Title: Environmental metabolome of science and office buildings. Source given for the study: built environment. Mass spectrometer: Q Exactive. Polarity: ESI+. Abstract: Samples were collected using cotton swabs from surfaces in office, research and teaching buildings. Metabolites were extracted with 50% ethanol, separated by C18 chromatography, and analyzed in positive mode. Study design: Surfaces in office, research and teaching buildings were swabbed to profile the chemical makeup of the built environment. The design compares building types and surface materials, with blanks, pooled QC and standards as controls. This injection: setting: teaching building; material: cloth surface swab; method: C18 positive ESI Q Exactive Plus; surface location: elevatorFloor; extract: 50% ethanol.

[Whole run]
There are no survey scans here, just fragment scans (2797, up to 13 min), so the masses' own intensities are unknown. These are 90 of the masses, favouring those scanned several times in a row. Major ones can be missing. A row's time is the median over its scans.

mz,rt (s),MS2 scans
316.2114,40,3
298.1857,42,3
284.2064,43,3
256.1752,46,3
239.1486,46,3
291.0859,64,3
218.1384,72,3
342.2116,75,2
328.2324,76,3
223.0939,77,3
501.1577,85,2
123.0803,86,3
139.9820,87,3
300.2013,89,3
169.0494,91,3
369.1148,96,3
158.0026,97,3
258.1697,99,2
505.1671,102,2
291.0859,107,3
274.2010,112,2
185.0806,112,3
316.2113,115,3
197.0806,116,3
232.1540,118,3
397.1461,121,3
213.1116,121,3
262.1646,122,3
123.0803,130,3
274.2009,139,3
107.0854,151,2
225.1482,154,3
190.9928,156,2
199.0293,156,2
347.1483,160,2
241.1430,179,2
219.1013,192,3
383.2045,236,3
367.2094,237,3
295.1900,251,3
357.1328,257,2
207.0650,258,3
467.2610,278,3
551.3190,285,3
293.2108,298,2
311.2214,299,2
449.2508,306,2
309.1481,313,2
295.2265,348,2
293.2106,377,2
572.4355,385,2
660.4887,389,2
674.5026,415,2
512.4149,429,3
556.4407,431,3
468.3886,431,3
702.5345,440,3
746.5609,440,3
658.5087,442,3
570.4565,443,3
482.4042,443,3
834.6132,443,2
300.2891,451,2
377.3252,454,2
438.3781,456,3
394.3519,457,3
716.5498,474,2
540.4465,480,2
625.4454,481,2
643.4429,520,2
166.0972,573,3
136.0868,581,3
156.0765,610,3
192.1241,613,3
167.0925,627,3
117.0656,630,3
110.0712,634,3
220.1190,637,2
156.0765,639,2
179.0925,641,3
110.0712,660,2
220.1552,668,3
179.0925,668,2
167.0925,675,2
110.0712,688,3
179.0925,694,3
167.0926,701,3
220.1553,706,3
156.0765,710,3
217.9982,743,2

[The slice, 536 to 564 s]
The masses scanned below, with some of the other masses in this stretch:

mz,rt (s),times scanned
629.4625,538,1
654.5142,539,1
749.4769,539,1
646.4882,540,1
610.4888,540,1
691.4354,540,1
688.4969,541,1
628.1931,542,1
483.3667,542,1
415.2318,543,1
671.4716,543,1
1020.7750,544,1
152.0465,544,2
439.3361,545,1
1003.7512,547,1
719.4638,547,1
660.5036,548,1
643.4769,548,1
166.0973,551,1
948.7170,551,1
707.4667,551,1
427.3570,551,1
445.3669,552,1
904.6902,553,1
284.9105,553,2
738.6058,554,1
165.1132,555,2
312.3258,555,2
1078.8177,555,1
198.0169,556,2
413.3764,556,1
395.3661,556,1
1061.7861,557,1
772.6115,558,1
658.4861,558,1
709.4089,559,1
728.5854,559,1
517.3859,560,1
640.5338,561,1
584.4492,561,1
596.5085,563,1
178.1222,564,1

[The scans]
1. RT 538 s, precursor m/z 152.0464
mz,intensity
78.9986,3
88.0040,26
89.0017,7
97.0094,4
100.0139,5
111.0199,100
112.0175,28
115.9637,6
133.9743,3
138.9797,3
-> Formula candidates: C9H7NNa+ 0.08. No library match.

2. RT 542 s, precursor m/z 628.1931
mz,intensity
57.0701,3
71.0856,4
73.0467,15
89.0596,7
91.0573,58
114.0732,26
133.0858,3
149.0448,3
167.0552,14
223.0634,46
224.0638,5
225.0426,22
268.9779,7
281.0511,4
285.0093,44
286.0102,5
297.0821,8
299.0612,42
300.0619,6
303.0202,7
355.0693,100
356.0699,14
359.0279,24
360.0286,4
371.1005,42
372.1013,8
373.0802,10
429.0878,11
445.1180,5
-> Reads as siloxane background ion. (p = 0.95)

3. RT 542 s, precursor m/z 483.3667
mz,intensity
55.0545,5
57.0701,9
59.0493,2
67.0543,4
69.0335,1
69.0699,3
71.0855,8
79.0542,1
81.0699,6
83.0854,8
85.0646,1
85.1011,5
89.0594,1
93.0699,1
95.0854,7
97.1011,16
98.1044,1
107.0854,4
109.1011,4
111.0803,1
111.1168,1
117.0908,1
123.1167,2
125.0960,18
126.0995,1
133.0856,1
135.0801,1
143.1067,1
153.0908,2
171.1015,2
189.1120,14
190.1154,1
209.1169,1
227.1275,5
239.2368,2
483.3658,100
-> Ion formula probably C28H51O6+. Another ion of the same compound would help confirm this. (p = 0.73).
Assigned peaks: 55.0545: C4H7+; 57.0701: C4H9+; 59.0493: C3H7O+; 67.0543: C5H7+; 69.0335: C4H5O+; 69.0699: C5H9+; 71.0855: C5H11+; 79.0542: C6H7+; 81.0699: C6H9+; 83.0854: C6H11+; 85.0646: C5H9O+; 85.1011: C6H13+; 93.0699: C7H9+; 95.0854: C7H11+; 97.1011: C7H13+; 107.0854: C8H11+; 109.1011: C8H13+; 111.0803: C7H11O+; 117.0908: C6H13O2+; 123.1167: C9H15+; 125.0960: C8H13O+; 135.0801: C9H11O+; 143.1067: C8H15O2+; 153.0908: C9H13O2+; 171.1015: C9H15O3+; 189.1120: C9H17O4+; 209.1169: C12H17O3+; 227.1275: C12H19O4+; 239.2368: C16H31O+; 483.3658: C28H51O6+ (precursor)

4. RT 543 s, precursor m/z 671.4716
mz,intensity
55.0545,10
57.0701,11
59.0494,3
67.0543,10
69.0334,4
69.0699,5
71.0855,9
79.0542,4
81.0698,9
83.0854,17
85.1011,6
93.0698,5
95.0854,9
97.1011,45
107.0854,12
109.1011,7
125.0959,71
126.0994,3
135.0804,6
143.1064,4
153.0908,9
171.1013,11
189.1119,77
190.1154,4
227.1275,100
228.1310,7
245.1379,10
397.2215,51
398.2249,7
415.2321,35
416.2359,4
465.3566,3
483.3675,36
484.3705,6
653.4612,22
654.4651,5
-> Ion formula probably C37H67O10+.
Assigned peaks: 55.0545: C4H7+; 57.0701: C4H9+; 67.0543: C5H7+; 69.0699: C5H9+; 71.0855: C5H11+; 81.0698: C6H9+; 83.0854: C6H11+; 85.1011: C6H13+; 93.0698: C7H9+; 95.0854: C7H11+; 97.1011: C7H13+; 107.0854: C8H11+; 109.1011: C8H13+; 125.0959: C8H13O+; 135.0804: C9H11O+; 143.1064: C8H15O2+; 153.0908: C9H13O2+; 171.1013: C9H15O3+; 189.1119: C9H17O4+; 227.1275: C12H19O4+; 245.1379: C12H21O5+; 397.2215: C21H33O7+; 415.2321: C21H35O8+; 483.3675: C28H51O6+; 653.4612: C37H65O9+ (H2O lost)

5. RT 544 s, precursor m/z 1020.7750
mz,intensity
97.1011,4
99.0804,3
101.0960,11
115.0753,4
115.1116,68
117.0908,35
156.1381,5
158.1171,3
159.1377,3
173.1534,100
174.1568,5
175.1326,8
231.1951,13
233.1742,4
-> Ion formula probably C52H110NO17+. (p = 0.64).
Structure candidates for C52H106O17 [M+NH4]+, most likely first: CCCCOCC(C)OCC(C)OCC(C)OCC(C)OCC(C)OCC(C)OCC(C)OCC(C)OCC(C)OCC(C)OCC(C)OCC(C)OCC(C)OCC(C)OCC(C)OCC(C)O (48%); something else (52%)
Assigned peaks: 101.0960: C6H13O+; 115.0753: C6H11O2+; 115.1116: C7H15O+; 117.0908: C6H13O2+; 156.1381: C9H18NO+; 173.1534: C10H21O2+; 175.1326: C9H19O3+; 231.1951: C13H27O3+; 233.1742: C12H25O4+

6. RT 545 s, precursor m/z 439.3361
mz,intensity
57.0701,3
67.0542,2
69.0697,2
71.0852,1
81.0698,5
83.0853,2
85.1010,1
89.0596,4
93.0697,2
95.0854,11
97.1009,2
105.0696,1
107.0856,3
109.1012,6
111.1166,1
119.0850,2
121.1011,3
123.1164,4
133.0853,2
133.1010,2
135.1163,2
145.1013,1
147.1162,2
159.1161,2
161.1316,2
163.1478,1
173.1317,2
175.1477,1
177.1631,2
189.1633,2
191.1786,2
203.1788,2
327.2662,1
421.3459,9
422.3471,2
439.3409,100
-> Fragments with one fitting formula: 173.1317 C13H17+, 163.1478 C12H19+, 159.1161 C12H15+, 147.1162 C11H15+, 145.1013 C11H13+, 135.1163 C10H15+, 133.1010 C10H13+, 133.0853 C6H13O3+, 123.1164 C9H15+, 121.1011 C9H13+, 119.0850 C9H11+, 111.1166 C8H15+, 109.1012 C8H13+, 107.0856 C8H11+, 105.0696 C8H9+, 97.1009 C7H13+, 95.0854 C7H11+, 93.0697 C7H9+, 89.0596 C4H9O2+, 85.1010 C6H13+, 83.0853 C6H11+, 81.0698 C6H9+, 71.0852 C5H11+, 69.0697 C5H9+, 67.0542 C5H7+, 57.0701 C4H9+. Commonly read as 133.0853 (polyethylene glycol unit), 89.0596 (polyethylene glycol unit), though other structures fit. No confident formula. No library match.

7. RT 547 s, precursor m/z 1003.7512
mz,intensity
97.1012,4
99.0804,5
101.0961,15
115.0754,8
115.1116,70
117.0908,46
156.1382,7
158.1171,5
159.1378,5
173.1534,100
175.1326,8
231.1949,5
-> Fragments with one fitting formula: 173.1534 C10H21O2+, 159.1378 C9H19O2+, 158.1171 C8H16NO2+, 156.1382 C9H18NO+, 117.0908 C6H13O2+, 115.1116 C7H15O+, 115.0754 C6H11O2+, 101.0961 C6H13O+. No confident formula. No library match.

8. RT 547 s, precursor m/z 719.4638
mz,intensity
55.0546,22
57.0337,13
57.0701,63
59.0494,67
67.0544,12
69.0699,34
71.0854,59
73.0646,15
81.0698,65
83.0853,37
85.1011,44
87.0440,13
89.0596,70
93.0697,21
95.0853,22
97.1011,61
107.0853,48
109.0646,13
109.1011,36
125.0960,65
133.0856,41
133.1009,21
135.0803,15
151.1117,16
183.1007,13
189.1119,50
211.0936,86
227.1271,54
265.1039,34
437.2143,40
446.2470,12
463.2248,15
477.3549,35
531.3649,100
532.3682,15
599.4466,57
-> Fragments with one fitting formula: 151.1117 C10H15O+, 135.0803 C9H11O+, 133.1009 C10H13+, 133.0856 C6H13O3+, 125.0960 C8H13O+, 109.1011 C8H13+, 109.0646 C7H9O+, 107.0853 C8H11+, 97.1011 C7H13+, 95.0853 C7H11+, 93.0697 C7H9+, 89.0596 C4H9O2+, 87.0440 C4H7O2+, 85.1011 C6H13+, 83.0853 C6H11+, 81.0698 C6H9+, 73.0646 C4H9O+, 71.0854 C5H11+, 69.0699 C5H9+, 67.0544 C5H7+, 59.0494 C3H7O+, 57.0701 C4H9+, 57.0337 C3H5O+, 55.0546 C4H7+. Commonly read as 133.0856 (polyethylene glycol unit), 89.0596 (polyethylene glycol unit), though other structures fit. No confident formula. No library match.

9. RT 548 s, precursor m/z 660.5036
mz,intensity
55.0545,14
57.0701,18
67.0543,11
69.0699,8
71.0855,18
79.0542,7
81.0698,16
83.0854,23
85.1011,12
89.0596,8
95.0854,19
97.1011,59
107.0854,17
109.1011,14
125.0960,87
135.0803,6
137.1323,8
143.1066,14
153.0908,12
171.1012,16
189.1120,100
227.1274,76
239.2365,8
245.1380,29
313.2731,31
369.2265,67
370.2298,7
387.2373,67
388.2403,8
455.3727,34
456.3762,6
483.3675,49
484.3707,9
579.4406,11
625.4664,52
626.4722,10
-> Ion formula probably C36H70NO9+.
Assigned peaks: 55.0545: C4H7+; 57.0701: C4H9+; 67.0543: C5H7+; 69.0699: C5H9+; 71.0855: C5H11+; 79.0542: C6H7+; 81.0698: C6H9+; 83.0854: C6H11+; 85.1011: C6H13+; 95.0854: C7H11+; 97.1011: C7H13+; 107.0854: C8H11+; 109.1011: C8H13+; 125.0960: C8H13O+; 135.0803: C9H11O+; 137.1323: C10H17+; 143.1066: C8H15O2+; 153.0908: C9H13O2+; 171.1012: C9H15O3+; 189.1120: C9H17O4+; 227.1274: C12H19O4+; 239.2365: C16H31O+; 245.1380: C12H21O5+; 313.2731: C19H37O3+; 387.2373: C20H35O7+; 455.3727: C27H51O5+; 483.3675: C28H51O6+; 625.4664: C36H65O8+ (H2O + NH3 lost)

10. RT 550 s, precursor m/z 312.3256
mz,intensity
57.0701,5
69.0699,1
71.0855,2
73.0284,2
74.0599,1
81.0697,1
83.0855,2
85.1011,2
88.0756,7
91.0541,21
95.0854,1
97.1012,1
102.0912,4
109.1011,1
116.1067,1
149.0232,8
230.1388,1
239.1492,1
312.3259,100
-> The ion is C20H42NO+.

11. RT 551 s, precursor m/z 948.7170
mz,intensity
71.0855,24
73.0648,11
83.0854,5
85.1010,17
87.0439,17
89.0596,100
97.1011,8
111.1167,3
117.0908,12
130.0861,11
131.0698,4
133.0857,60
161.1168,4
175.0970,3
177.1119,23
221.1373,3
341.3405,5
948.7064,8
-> C48H102NO16+; most likely C48H98O16 as [M+NH4]+. No structure assigned. (p = 0.88).
Structure candidates for C48H98O16 [M+NH4]+, most likely first: CCCCCCCCCCCCCCCCCCOCCOCCOCCOCCOCCOCCOCCOCCOCCOCCOCCOCCOCCOCCOCCO (48%); something else (52%)
Assigned peaks: 71.0855: C5H11+; 73.0648: C4H9O+; 83.0854: C6H11+; 85.1010: C6H13+; 87.0439: C4H7O2+; 89.0596: C4H9O2+; 97.1011: C7H13+; 117.0908: C6H13O2+; 131.0698: C6H11O3+; 133.0857: C6H13O3+; 177.1119: C8H17O4+; 341.3405: C22H45O2+

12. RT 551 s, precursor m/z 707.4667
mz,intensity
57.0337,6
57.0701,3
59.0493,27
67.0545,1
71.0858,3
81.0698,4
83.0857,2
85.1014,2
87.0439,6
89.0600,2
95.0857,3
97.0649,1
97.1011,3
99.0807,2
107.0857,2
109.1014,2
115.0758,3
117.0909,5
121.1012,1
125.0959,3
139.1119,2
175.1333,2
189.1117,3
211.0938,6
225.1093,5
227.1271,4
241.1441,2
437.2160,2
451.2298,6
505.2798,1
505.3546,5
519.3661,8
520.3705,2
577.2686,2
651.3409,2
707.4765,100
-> Fragments with one fitting formula: 139.1119 C9H15O+, 125.0959 C8H13O+, 121.1012 C9H13+, 117.0909 C6H13O2+, 109.1014 C8H13+, 107.0857 C8H11+, 99.0807 C6H11O+, 97.1011 C7H13+, 97.0649 C6H9O+, 95.0857 C7H11+, 89.0600 C4H9O2+, 87.0439 C4H7O2+, 85.1014 C6H13+, 83.0857 C6H11+, 81.0698 C6H9+, 71.0858 C5H11+, 59.0493 C3H7O+, 57.0701 C4H9+, 57.0337 C3H5O+. No confident formula. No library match.

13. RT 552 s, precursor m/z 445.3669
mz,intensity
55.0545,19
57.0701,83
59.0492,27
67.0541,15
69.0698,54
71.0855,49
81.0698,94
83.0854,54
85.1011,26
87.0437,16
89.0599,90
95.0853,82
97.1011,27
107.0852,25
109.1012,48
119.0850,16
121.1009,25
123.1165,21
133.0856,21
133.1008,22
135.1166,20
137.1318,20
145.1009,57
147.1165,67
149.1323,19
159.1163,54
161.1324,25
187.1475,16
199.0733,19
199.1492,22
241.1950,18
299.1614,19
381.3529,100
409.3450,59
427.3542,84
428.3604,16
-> C29H49O3+; most likely C29H48O3 as [M+H]+. No structure assigned. (p = 0.97). Likely class: Steroids and steroid derivatives.
Structure candidates for C29H48O3 [M+H]+, most likely first: CCC(CCC(C)C1CCC2C3CC=C4CC(O)CCC4(C)C3CCC12C(=O)O)C(C)C (in silico) (9%); CC(=O)OC1CCC2(C)C(C1)C(=O)CC1C2CCC2(C)C(C(C)CCCC(C)C)CCC12 (4%); something else (87%)
Assigned peaks: 55.0545: C4H7+; 57.0701: C4H9+; 59.0492: C3H7O+; 67.0541: C5H7+; 69.0698: C5H9+; 71.0855: C5H11+; 81.0698: C6H9+; 83.0854: C6H11+; 85.1011: C6H13+; 87.0437: C4H7O2+; 95.0853: C7H11+; 97.1011: C7H13+; 107.0852: C8H11+; 109.1012: C8H13+; 119.0850: C9H11+; 121.1009: C9H13+; 123.1165: C9H15+; 133.1008: C10H13+; 135.1166: C10H15+; 137.1318: C10H17+; 145.1009: C11H13+; 147.1165: C11H15+; 149.1323: C11H17+; 159.1163: C12H15+; 161.1324: C12H17+; 187.1475: C14H19+; 241.1950: C18H25+; 409.3450: C29H45O+ (2 H2O lost)

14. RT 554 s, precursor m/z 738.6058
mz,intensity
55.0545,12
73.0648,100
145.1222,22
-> Fragments with one fitting formula: 145.1222 C8H17O2+, 73.0648 C4H9O+, 55.0545 C4H7+. No confident formula. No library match.

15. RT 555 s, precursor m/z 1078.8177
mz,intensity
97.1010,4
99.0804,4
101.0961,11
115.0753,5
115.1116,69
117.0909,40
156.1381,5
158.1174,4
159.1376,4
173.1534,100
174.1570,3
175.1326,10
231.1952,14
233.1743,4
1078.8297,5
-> Fragments with one fitting formula: 173.1534 C10H21O2+, 156.1381 C9H18NO+, 117.0909 C6H13O2+, 115.1116 C7H15O+, 115.0753 C6H11O2+, 101.0961 C6H13O+. No confident formula. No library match.

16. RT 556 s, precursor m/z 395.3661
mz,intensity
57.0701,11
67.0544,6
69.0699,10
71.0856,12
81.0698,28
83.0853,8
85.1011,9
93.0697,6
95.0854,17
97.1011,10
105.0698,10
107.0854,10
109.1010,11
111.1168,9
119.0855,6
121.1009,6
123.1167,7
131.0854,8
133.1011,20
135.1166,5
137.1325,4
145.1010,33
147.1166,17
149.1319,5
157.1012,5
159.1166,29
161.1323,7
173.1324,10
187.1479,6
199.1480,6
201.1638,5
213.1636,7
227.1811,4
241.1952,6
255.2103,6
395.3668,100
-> C29H47+; most likely C29H50O2 as [M+H-2H2O]+. No structure assigned. (p = 0.86). Likely class: Steroids and steroid derivatives.
Assigned peaks: 57.0701: C4H9+; 67.0544: C5H7+; 69.0699: C5H9+; 71.0856: C5H11+; 81.0698: C6H9+; 83.0853: C6H11+; 85.1011: C6H13+; 93.0697: C7H9+; 95.0854: C7H11+; 97.1011: C7H13+; 105.0698: C8H9+; 107.0854: C8H11+; 109.1010: C8H13+; 111.1168: C8H15+; 119.0855: C9H11+; 121.1009: C9H13+; 123.1167: C9H15+; 131.0854: C10H11+; 133.1011: C10H13+; 135.1166: C10H15+; 137.1325: C10H17+; 145.1010: C11H13+; 147.1166: C11H15+; 149.1319: C11H17+; 157.1012: C12H13+; 159.1166: C12H15+; 161.1323: C12H17+; 173.1324: C13H17+; 187.1479: C14H19+; 199.1480: C15H19+; 201.1638: C15H21+; 213.1636: C16H21+; 241.1952: C18H25+; 255.2103: C19H27+; 395.3668: C29H47+ (precursor)

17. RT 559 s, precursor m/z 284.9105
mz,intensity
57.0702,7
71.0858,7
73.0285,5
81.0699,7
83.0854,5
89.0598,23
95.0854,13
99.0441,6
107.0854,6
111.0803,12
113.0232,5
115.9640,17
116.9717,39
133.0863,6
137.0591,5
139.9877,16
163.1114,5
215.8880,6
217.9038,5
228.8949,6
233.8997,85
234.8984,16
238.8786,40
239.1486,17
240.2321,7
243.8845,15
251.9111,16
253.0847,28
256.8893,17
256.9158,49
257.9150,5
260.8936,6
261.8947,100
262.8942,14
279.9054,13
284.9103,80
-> Reads as inorganic or metal-containing ion. (p = 0.80)

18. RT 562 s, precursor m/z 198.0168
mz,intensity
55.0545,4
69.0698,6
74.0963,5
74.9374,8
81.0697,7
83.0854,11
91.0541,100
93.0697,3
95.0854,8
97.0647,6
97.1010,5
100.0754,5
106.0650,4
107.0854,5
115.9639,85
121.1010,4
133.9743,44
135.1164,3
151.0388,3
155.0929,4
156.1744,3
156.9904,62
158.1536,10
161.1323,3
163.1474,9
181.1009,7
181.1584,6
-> No confident formula. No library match.

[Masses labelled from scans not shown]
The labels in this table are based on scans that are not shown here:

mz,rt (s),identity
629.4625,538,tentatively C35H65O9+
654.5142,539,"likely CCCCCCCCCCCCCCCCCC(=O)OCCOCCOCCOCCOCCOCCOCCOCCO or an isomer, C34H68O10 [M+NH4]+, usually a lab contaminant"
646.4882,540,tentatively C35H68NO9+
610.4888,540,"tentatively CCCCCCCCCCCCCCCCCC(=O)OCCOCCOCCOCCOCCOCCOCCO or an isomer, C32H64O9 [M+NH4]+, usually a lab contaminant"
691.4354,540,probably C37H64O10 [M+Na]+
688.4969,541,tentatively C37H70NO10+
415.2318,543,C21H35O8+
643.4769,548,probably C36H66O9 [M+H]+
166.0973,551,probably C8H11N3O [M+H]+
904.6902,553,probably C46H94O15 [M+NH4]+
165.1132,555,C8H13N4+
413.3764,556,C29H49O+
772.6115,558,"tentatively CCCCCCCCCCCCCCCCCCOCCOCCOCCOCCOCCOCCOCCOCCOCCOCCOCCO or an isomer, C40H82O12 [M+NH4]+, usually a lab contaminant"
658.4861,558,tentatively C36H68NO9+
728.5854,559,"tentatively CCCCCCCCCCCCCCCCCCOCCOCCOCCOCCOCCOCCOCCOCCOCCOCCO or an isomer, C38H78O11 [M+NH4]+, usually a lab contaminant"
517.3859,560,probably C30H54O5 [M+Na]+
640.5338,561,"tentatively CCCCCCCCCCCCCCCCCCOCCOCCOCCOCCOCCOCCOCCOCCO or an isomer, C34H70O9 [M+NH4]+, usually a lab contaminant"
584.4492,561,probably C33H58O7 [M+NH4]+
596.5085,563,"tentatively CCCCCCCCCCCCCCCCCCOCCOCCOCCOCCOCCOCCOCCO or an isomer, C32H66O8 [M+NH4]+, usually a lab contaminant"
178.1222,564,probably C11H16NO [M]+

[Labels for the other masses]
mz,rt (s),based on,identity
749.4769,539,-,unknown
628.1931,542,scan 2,probably a siloxane background ion
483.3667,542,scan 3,tentatively C28H51O6+
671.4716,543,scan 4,tentatively C37H67O10+
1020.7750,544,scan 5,tentatively C52H110NO17+
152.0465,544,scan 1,unknown
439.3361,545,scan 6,unknown
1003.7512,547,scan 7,unknown
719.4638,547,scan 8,unknown
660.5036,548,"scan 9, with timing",probably [M+NH4]+ of the molecule that gives 643.4769 (C36H66O9)
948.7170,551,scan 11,probably C48H98O16 [M+NH4]+
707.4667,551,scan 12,unknown
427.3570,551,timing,probably [M+H-H2O]+ of the molecule that gives 445.3669 (C29H48O3)
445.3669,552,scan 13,probably C29H48O3 [M+H]+
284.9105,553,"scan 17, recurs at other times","probably an inorganic or metal-containing ion (perhaps background, or a peak's tail)"
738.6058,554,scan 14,unknown
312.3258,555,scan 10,probably C20H42NO+
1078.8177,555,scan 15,unknown
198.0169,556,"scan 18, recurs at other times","unknown (perhaps background, or a peak's tail)"
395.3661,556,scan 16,probably C29H50O2 [M+H-2H2O]+
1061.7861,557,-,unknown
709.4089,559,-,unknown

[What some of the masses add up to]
- At 548 s, 2 masses probably come from one molecule, C36H66O9: 643.4769 [M+H]+ and 660.5036 [M+NH4]+.
- At 552 s, 2 masses probably come from one molecule, C29H48O3: 445.3669 [M+H]+ and 427.3570 [M+H-H2O]+.